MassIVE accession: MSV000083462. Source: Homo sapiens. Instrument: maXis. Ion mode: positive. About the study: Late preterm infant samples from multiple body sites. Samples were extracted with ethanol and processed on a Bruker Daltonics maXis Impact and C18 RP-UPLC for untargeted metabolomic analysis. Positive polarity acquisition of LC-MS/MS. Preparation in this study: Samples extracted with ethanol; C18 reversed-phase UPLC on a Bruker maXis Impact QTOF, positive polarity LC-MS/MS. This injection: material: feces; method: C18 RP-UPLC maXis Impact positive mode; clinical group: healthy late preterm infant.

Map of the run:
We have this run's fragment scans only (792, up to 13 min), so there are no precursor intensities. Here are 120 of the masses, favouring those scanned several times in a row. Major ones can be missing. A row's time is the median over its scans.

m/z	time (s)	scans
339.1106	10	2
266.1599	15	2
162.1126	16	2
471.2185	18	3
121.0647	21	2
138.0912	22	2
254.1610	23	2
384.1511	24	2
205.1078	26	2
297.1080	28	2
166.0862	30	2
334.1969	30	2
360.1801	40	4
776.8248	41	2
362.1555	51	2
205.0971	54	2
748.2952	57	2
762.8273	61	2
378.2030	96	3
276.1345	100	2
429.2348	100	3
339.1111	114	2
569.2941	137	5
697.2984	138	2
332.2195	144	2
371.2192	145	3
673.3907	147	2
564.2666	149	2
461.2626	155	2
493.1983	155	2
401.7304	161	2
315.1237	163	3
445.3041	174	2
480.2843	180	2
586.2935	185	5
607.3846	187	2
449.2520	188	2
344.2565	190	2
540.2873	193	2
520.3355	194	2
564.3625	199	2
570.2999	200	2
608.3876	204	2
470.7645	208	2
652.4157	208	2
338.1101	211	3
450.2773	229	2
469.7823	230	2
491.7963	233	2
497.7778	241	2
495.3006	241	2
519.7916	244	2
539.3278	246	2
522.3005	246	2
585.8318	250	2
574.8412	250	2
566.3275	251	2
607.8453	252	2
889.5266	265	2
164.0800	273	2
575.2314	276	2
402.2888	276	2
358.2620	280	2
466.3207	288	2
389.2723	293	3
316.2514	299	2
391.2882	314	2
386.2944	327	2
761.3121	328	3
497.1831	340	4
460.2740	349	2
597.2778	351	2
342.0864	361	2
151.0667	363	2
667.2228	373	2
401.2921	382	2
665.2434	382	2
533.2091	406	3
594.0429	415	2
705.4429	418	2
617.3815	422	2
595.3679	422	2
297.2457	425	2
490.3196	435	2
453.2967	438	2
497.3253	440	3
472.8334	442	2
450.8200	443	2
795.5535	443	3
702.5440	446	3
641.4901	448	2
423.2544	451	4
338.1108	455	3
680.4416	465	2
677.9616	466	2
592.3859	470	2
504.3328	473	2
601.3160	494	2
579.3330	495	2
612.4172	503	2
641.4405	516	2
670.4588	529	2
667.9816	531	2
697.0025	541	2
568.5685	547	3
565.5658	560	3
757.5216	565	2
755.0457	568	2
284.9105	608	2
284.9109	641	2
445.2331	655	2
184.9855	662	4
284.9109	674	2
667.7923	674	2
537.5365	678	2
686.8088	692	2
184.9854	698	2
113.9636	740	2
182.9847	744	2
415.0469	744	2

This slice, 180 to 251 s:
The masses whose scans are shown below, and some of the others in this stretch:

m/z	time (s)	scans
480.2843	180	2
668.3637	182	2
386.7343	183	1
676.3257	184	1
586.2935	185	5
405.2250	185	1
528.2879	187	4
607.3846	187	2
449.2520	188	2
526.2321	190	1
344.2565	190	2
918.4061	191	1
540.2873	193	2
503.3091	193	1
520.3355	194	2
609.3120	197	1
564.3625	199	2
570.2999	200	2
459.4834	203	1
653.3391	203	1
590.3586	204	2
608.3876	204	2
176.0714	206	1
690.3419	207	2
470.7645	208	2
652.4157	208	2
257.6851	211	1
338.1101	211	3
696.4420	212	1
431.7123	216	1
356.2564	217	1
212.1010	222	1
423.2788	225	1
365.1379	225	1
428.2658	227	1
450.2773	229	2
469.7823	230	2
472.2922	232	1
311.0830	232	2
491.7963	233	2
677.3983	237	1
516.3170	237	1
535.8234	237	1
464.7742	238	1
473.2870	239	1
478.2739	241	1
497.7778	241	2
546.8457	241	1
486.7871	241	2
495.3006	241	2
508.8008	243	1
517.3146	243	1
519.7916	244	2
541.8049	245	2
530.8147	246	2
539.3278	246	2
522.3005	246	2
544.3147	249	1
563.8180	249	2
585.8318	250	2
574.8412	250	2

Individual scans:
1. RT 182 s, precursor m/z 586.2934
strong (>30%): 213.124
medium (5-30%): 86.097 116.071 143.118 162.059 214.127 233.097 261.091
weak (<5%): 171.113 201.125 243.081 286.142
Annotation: Composition C26H44N5O8S+; not identified further. A better scan would help confirm this. (p = 0.95).
Annotated peaks: 86.097 = C5H12N+; 116.071 = C5H10NO2+; 143.118 = C7H15N2O+; 162.059 = C6H12NO2S+; 213.124 = C10H17N2O3+

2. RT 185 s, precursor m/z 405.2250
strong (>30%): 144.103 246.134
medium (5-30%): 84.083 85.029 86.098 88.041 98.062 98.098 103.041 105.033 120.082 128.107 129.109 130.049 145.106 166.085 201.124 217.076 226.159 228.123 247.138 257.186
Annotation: Ion C18H33N2O8+, likely [M+H]+ of C18H32N2O8; structure open. (p = 0.78). Class: Carboxylic acids and derivatives.
Annotated peaks: 84.083 = C5H10N+; 85.029 = C4H5O2+; 86.098 = C5H12N+; 88.041 = C3H6NO2+; 98.062 = C5H8NO+; 98.098 = C6H12N+; 103.041 = C4H7O3+; 105.033 = C7H5O+; 120.082 = C8H10N+; 128.107 = C7H14NO+; 130.049 = C5H8NO3+; 144.103 = C7H14NO2+; 201.124 = C9H17N2O3+; 217.076 = C15H9N2+; 226.159 = C16H20N+; 228.123 = C11H18NO4+; 246.134 = C11H20NO5+; 257.186 = C13H25N2O3+

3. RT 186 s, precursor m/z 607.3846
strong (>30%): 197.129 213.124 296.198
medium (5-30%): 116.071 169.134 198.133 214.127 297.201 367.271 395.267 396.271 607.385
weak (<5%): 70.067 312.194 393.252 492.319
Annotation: Tentatively CC(C)C(NC(=O)C1CCCN1)C(=O)NC(C(=O)NC(C(=O)N1CCCC1C(=O)N1CCCC1C(=O)O)C(C)C)C(C)C or a related isomer (C30H50N6O7, [M+H]+). (p = 0.65). Class: Polypeptides.
Annotated peaks: 116.071 = C5H10NO2+; 169.134 = C9H17N2O+; 197.129 = C10H17N2O2+; 213.124 = C10H17N2O3+; 607.385 = C30H51N6O7+ precursor

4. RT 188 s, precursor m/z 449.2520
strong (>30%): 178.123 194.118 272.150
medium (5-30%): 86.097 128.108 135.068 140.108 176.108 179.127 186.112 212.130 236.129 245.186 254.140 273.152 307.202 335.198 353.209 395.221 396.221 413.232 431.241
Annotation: Ion C20H37N2O9+, likely [M+H]+ of C20H36N2O9; structure open. (p = 0.88). Class: Carboxylic acids and derivatives.
Annotated peaks: 86.097 = C5H12N+; 128.108 = C7H14NO+; 140.108 = C8H14NO+; 176.108 = C11H14NO+; 178.123 = C11H16NO+; 186.112 = C9H16NO3+; 194.118 = C11H16NO2+; 212.130 = C11H18NO3+; 236.129 = C13H18NO3+; 245.186 = C12H25N2O3+; 254.140 = C13H20NO4+; 272.150 = C13H22NO5+; 307.202 = C17H27N2O3+; 335.198 = C18H27N2O4+; 353.209 = C18H29N2O5+; 395.221 = C20H31N2O6+; 413.232 = C20H33N2O7+; 431.241 = C20H35N2O8+

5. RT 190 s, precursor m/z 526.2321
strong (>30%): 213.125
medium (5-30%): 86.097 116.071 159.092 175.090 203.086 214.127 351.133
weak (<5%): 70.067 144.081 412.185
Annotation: Ion C26H32N5O7+, likely [M+H]+ of C26H31N5O7; structure open. (p = 0.86). Class: Polypeptides. A better scan would help confirm this.
Annotated peaks: 70.067 = C4H8N+; 86.097 = C5H12N+; 116.071 = C5H10NO2+; 159.092 = C10H11N2+; 175.090 = C10H11N2O+; 203.086 = C16H11+; 213.125 = C10H17N2O3+
Possible structures for C26H31N5O7 [M+H]+ (probability): CC(O)C(NC(=O)CN)C(=O)NC(Cc1c[nH]c2ccccc12)C(=O)NC(Cc1ccc(O)cc1)C(=O)O (in silico) 15%; something else 85%

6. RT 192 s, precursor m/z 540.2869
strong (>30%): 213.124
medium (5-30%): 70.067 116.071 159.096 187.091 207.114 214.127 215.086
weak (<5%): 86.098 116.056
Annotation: Best ion formula, uncertain: C25H42N5O6S+. (p = 0.80).
Annotated peaks: 70.067 = C4H8N+; 86.098 = C5H12N+; 116.071 = C5H10NO2+; 159.096 = C7H15N2S+; 187.091 = C8H15N2OS+; 207.114 = C11H15N2O2+; 213.124 = C10H17N2O3+

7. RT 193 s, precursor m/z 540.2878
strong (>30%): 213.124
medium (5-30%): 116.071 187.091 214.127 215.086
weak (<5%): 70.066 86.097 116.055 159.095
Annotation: Best ion formula, uncertain: C25H42N5O6S+. (p = 0.80).
Annotated peaks: 70.066 = C4H8N+; 116.071 = C5H10NO2+; 159.095 = C7H15N2S+; 187.091 = C8H15N2OS+; 213.124 = C10H17N2O3+

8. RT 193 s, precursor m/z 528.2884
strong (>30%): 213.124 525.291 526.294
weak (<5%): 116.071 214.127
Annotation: Composition C24H42N5O6S+; not identified further. A better scan would help confirm this. Some main peaks are unassigned, so the spectrum may be mixed.

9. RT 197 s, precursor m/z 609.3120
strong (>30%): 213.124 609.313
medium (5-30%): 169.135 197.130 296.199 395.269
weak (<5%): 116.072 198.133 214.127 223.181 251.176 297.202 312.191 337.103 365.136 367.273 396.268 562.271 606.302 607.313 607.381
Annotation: Best ion formula, uncertain: C26H50NaO14+. This ion alone may not settle the call. (p = 0.67).
Annotated peaks: 337.103 = C9H21O13+; 367.273 = C18H39O7+; 395.269 = C19H39O8+; 609.313 = C26H50NaO14+ precursor

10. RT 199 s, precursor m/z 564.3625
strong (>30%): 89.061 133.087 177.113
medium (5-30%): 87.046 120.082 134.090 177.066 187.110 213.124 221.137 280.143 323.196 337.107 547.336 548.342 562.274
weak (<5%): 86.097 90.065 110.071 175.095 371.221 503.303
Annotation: Tentatively dodecaethylene glycol, OCCOCCOCCOCCOCCOCCOCCOCCOCCOCCOCCOCCO or a related isomer (C24H50O13, [M+NH4]+). A better scan would help confirm this. (p = 0.61).
Annotated peaks: 87.046 = C4H7O2+; 89.061 = C4H9O2+; 133.087 = C6H13O3+; 177.113 = C8H17O4+; 280.143 = C11H22NO7+; 547.336 = C24H51O13+
Possible structures for C24H50O13 [M+NH4]+ (probability): dodecaethylene glycol, OCCOCCOCCOCCOCCOCCOCCOCCOCCOCCOCCOCCO 42%; something else 58%

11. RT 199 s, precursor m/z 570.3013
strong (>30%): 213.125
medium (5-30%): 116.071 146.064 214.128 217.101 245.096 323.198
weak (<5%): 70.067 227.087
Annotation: Ion C26H44N5O7S+, likely [M+H]+ of C26H43N5O7S; structure open. (p = 0.80). Class: Polypeptides.
Annotated peaks: 116.071 = C5H10NO2+; 146.064 = C6H12NOS+; 213.125 = C10H17N2O3+

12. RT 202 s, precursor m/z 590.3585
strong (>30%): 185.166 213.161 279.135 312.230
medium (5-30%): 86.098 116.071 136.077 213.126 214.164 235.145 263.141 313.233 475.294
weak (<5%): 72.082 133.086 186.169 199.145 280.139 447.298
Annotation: Tentatively CC(C)CC(N)C(=O)NC(C(=O)NC(C(=O)NC(Cc1ccc(O)cc1)C(=O)N1CCCC1C(=O)O)C(C)C)C(C)C or a related isomer (C30H47N5O7, [M+H]+). (p = 0.53). Class: Polypeptides.
Annotated peaks: 86.098 = C5H12N+; 116.071 = C5H10NO2+; 136.077 = C8H10NO+; 185.166 = C10H21N2O+; 213.126 = C10H17N2O3+; 213.161 = C11H21N2O2+; 235.145 = C13H19N2O2+; 263.141 = C14H19N2O3+; 279.135 = C14H19N2O4+; 447.298 = C24H39N4O4+; 475.294 = C25H39N4O5+

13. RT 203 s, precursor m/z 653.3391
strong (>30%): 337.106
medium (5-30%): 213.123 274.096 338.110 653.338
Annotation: Best ion formula, uncertain: C28H54NaO15+. This ion alone may not settle the call. (p = 0.69)

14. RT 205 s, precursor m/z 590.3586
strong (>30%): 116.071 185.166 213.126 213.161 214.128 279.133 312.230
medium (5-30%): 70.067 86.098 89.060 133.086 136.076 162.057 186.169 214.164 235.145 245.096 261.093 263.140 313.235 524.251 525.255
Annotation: Best ion formula, uncertain: C30H48N5O7+. (p = 0.59).
Annotated peaks: 70.067 = C4H8N+; 86.098 = C5H12N+; 116.071 = C5H10NO2+; 136.076 = C8H10NO+; 162.057 = C9H8NO2+; 185.166 = C10H21N2O+; 213.126 = C10H17N2O3+; 213.161 = C11H21N2O2+; 235.145 = C13H19N2O2+; 261.093 = C18H13O2+; 263.140 = C14H19N2O3+; 312.230 = C16H30N3O3+
Possible structures for C30H47N5O7 [M+H]+ (probability): CC(C)CC(N)C(=O)NC(C(=O)NC(C(=O)NC(Cc1ccc(O)cc1)C(=O)N1CCCC1C(=O)O)C(C)C)C(C)C 21%; something else 79%

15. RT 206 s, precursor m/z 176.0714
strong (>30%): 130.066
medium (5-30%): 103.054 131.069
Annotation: [M+H]+ of C10H9NO2; best candidate, uncertain: Indole-3-acetic acid, O=C(O)Cc1c[nH]c2ccccc12. A better scan would help confirm this. (p = 0.59).
Annotated peaks: 103.054 = C8H7+; 130.066 = C9H8N+
Possible structures for C10H9NO2 [M+H]+ (probability): Indole-3-acetic acid, O=C(O)Cc1c[nH]c2ccccc12 59%; something else 41%

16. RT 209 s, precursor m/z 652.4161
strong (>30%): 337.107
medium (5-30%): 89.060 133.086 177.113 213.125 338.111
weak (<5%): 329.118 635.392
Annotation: Best ion formula, uncertain: C28H62NO15+.

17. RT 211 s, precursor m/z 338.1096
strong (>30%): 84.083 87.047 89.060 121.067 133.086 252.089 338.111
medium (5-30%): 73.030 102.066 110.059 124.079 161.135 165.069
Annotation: Best ion formula, uncertain: C12H20NO10+. May be an in-source fragment. (p = 0.53).
Annotated peaks: 73.030 = C3H5O2+; 84.083 = C5H10N+; 89.060 = C4H9O2+; 110.059 = C6H8NO+; 121.067 = C8H9O+; 133.086 = C6H13O3+; 338.111 = C12H20NO10+ precursor

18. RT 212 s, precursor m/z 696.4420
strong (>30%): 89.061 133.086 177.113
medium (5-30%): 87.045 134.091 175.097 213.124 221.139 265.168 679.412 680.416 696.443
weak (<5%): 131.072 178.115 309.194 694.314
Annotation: Tentatively HO-PEG15-OH, OCCOCCOCCOCCOCCOCCOCCOCCOCCOCCOCCOCCOCCOCCOCCO or a related isomer (C30H62O16, [M+NH4]+). This spectrum alone may not be enough to confirm it. (p = 0.51).
Annotated peaks: 87.045 = C4H7O2+; 89.061 = C4H9O2+; 131.072 = C6H11O3+; 133.086 = C6H13O3+; 175.097 = C8H15O4+; 177.113 = C8H17O4+; 221.139 = C10H21O5+; 265.168 = C12H25O6+; 679.412 = C30H63O16+; 696.443 = C30H66NO16+ precursor
Possible structures for C30H62O16 [M+NH4]+ (probability): HO-PEG15-OH, OCCOCCOCCOCCOCCOCCOCCOCCOCCOCCOCCOCCOCCOCCOCCO 24%; something else 76%

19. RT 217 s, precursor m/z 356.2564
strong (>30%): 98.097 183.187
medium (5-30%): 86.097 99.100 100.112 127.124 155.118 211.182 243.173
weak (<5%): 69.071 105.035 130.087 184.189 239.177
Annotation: Best ion formula, uncertain: C18H34N3O4+. (p = 0.70).
Annotated peaks: 86.097 = C5H12N+; 98.097 = C6H12N+; 100.112 = C6H14N+; 127.124 = C7H15N2+; 155.118 = C8H15N2O+; 183.187 = C11H23N2+; 211.182 = C12H23N2O+

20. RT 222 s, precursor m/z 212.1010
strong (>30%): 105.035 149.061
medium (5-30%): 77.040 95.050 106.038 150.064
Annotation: [M+H]+ of C11H14O4, probably 2-(2-Hydroxyethoxy)ethyl benzoate, O=C(OCCOCCO)c1ccccc1. (p = 0.71) Class: Benzene and substituted derivatives. The selected precursor is its M+1 isotope peak.

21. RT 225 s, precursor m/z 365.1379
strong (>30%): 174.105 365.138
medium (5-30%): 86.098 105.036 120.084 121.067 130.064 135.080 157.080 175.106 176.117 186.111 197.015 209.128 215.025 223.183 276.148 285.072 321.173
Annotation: Tentatively Di(propylene glycol) dibenzoate, CC(COCC(C)OC(=O)c1ccccc1)OC(=O)c1ccccc1 or a related isomer (C20H22O5, [M+Na]+). A better scan would help confirm this. (p = 0.59).
Annotated peaks: 121.067 = C8H9O+; 365.138 = C20H22NaO5+ precursor
Possible structures for C20H22O5 [M+Na]+ (probability): Di(propylene glycol) dibenzoate, CC(COCC(C)OC(=O)c1ccccc1)OC(=O)c1ccccc1 10%; 3-(3-benzoyloxypropoxy)propyl benzoate, O=C(OCCCOCCCOC(=O)c1ccccc1)c1ccccc1 5%; 2-(2-benzoyloxypropoxy)propyl benzoate, CC(COC(=O)c1ccccc1)OCC(C)OC(=O)c1ccccc1 4%; [2-(benzoyloxymethyl)-2-(hydroxymethyl)butyl] benzoate, CCC(CO)(COC(=O)c1ccccc1)COC(=O)c1ccccc1 3%; something else 78%

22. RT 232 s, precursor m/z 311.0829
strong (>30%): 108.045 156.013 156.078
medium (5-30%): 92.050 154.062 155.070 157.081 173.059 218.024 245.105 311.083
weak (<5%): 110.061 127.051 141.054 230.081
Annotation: [M+H]+ of C12H14N4O4S, probably Sulfadimethoxine, COc1cc(NS(=O)(=O)c2ccc(N)cc2)nc(OC)n1. (p = 0.79). Class: Benzene and substituted derivatives.
Annotated peaks: 92.050 = C6H6N+ from *c1ccc(N)cc1; 108.045 = C6H6NO+; 154.062 = C6H8N3O2+ from *Nc1cc(OC)nc(OC)n1; 156.013 = C6H6NO2S+ from *S(=O)(=O)c1ccc(N)cc1; 156.078 = C6H10N3O2+ from *Nc1cc(OC)nc(OC)n1; 218.024 = C6H8N3O4S+ from *S(=O)(=O)Nc1cc(OC)nc(OC)n1; 245.105 = C12H13N4O2+; 311.083 = C12H15N4O4S+ precursor
Possible structures for C12H14N4O4S [M+H]+ (probability): Sulfadimethoxine, COc1cc(NS(=O)(=O)c2ccc(N)cc2)nc(OC)n1 79%; sulphamoprine, COc1cc(OC)nc(NS(=O)(=O)c2ccc(N)cc2)n1 9%; Sulfadoxine, COc1ncnc(NS(=O)(=O)c2ccc(N)cc2)c1OC 5%; something else 7%

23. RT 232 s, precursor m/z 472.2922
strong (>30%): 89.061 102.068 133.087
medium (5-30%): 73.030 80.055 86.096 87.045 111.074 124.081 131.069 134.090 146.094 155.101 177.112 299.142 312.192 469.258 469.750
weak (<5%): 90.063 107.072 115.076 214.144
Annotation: Best ion formula, uncertain: C24H42NO8+. A better scan would help confirm this. (p = 0.74).
Annotated peaks: 73.030 = C3H5O2+; 86.096 = C5H12N+; 87.045 = C4H7O2+; 89.061 = C4H9O2+; 107.072 = C4H11O3+; 115.076 = C6H11O2+; 133.087 = C6H13O3+; 177.112 = C8H17O4+; 214.144 = C11H20NO3+

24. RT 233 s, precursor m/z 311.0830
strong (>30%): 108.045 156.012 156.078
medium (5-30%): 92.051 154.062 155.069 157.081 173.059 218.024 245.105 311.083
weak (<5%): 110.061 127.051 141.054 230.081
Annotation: [M+H]+ of C12H14N4O4S, probably Sulfadimethoxine, COc1cc(NS(=O)(=O)c2ccc(N)cc2)nc(OC)n1. (p = 0.79). Class: Benzene and substituted derivatives.
Annotated peaks: 92.051 = C6H6N+ from *c1ccc(N)cc1; 108.045 = C6H6NO+; 154.062 = C6H8N3O2+ from *Nc1cc(OC)nc(OC)n1; 156.012 = C6H6NO2S+ from *S(=O)(=O)c1ccc(N)cc1; 156.078 = C6H10N3O2+ from *Nc1cc(OC)nc(OC)n1; 218.024 = C6H8N3O4S+ from *S(=O)(=O)Nc1cc(OC)nc(OC)n1; 245.105 = C12H13N4O2+; 311.083 = C12H15N4O4S+ precursor
Possible structures for C12H14N4O4S [M+H]+ (probability): Sulfadimethoxine, COc1cc(NS(=O)(=O)c2ccc(N)cc2)nc(OC)n1 79%; sulphamoprine, COc1cc(OC)nc(NS(=O)(=O)c2ccc(N)cc2)n1 9%; Sulfadoxine, COc1ncnc(NS(=O)(=O)c2ccc(N)cc2)c1OC 5%; something else 7%

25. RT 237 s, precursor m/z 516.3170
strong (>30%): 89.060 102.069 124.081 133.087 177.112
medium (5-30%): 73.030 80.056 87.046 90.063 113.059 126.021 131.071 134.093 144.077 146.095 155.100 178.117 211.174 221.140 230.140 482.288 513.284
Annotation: Best ion formula, uncertain: C26H46NO9+. A better scan would help confirm this. (p = 0.71).
Annotated peaks: 73.030 = C3H5O2+; 87.046 = C4H7O2+; 89.060 = C4H9O2+; 113.059 = C6H9O2+; 126.021 = C5H4NO3+; 131.071 = C6H11O3+; 133.087 = C6H13O3+; 177.112 = C8H17O4+; 221.140 = C10H21O5+; 230.140 = C11H20NO4+

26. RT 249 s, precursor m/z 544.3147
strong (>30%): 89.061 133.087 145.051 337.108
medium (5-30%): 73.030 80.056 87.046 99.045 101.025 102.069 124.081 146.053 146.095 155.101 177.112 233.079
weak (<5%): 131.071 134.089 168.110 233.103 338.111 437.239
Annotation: Best ion formula, uncertain: C27H46NO10+. This ion alone may not settle the call. (p = 0.59).
Annotated peaks: 73.030 = C3H5O2+; 87.046 = C4H7O2+; 89.061 = C4H9O2+; 99.045 = C5H7O2+; 101.025 = C4H5O3+; 133.087 = C6H13O3+; 145.051 = C6H9O4+; 177.112 = C8H17O4+; 233.103 = C10H17O6+

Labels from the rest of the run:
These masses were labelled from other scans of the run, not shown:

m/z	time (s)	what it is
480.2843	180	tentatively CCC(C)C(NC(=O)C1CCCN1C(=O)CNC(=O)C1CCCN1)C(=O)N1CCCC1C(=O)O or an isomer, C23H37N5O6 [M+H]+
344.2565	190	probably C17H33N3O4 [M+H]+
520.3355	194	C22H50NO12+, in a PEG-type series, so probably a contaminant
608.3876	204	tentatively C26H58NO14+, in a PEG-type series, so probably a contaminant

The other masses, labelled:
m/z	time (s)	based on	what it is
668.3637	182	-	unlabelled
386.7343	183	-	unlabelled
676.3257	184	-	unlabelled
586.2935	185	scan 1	probably C26H44N5O8S+
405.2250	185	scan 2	probably C18H32N2O8 [M+H]+
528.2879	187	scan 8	probably C24H42N5O6S+ (the spectrum may be mixed)
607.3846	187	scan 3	tentatively CC(C)C(NC(=O)C1CCCN1)C(=O)NC(C(=O)NC(C(=O)N1CCCC1C(=O)N1CCCC1C(=O)O)C(C)C)C(C)C or an isomer, C30H50N6O7 [M+H]+
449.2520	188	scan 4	probably C20H36N2O9 [M+H]+
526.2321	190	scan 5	probably C26H31N5O7 [M+H]+
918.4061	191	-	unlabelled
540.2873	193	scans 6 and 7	tentatively C25H42N5O6S+
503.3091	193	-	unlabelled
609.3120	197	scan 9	tentatively C26H50NaO14+
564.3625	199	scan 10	tentatively dodecaethylene glycol or an isomer, C24H50O13 [M+NH4]+, usually a lab contaminant
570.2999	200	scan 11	probably C26H43N5O7S [M+H]+
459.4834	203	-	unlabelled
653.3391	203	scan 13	tentatively C28H54NaO15+
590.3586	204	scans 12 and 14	tentatively CC(C)CC(N)C(=O)NC(C(=O)NC(C(=O)NC(Cc1ccc(O)cc1)C(=O)N1CCCC1C(=O)O)C(C)C)C(C)C or an isomer, C30H47N5O7 [M+H]+
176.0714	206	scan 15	tentatively Indole-3-acetic acid, C10H9NO2 [M+H]+
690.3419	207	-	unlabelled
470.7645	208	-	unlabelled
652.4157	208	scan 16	tentatively C28H62NO15+, in a PEG-type series, so probably a contaminant
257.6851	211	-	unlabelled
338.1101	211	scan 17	tentatively C12H20NO10+
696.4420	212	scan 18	tentatively HO-PEG15-OH or an isomer, C30H62O16 [M+NH4]+, usually a lab contaminant
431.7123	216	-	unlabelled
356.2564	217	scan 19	tentatively C18H34N3O4+
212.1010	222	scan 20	perhaps an isotope peak of C11H15O4+
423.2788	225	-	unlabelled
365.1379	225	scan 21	tentatively Di(propylene glycol) dibenzoate or an isomer, C20H22O5 [M+Na]+, usually a lab contaminant
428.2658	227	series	probably a PEG-type polymer or detergent, in a series with steps of C2H4O
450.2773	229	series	probably a PEG-type polymer or detergent, in a series with steps of C2H4O
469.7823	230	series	probably a PEG-type polymer or detergent, in a series with steps of C2H4O
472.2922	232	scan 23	tentatively C24H42NO8+, in a PEG-type series, so probably a contaminant
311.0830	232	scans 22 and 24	likely Sulfadimethoxine, C12H14N4O4S [M+H]+, often an added standard
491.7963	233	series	probably a PEG-type polymer or detergent, in a series with steps of C2H4O
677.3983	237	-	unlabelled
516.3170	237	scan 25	tentatively C26H46NO9+, in a PEG-type series, so probably a contaminant
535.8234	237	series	probably a PEG-type polymer or detergent, in a series with steps of C2H4O
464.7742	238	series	probably a PEG-type polymer or detergent, in a series with steps of C2H4O
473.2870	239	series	probably a PEG-type polymer or detergent, in a series with steps of C2H4O
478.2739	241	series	probably a PEG-type polymer or detergent, in a series with steps of C2H4O
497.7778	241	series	probably a PEG-type polymer or detergent, in a series with steps of C2H4O
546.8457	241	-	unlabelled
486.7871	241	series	probably a PEG-type polymer or detergent, in a series with steps of C2H4O
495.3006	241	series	probably a PEG-type polymer or detergent, in a series with steps of C2H4O
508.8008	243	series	probably a PEG-type polymer or detergent, in a series with steps of C2H4O
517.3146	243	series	probably a PEG-type polymer or detergent, in a series with steps of C2H4O
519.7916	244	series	probably a PEG-type polymer or detergent, in a series with steps of C2H4O
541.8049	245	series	probably a PEG-type polymer or detergent, in a series with steps of C2H4O
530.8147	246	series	probably a PEG-type polymer or detergent, in a series with steps of C2H4O
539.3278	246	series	probably a PEG-type polymer or detergent, in a series with steps of C2H4O
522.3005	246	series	probably a PEG-type polymer or detergent, in a series with steps of C2H4O
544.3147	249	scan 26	tentatively C27H46NO10+, in a PEG-type series, so probably a contaminant
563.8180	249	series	probably a PEG-type polymer or detergent, in a series with steps of C2H4O
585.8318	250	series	probably a PEG-type polymer or detergent, in a series with steps of C2H4O
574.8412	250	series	probably a PEG-type polymer or detergent, in a series with steps of C2H4O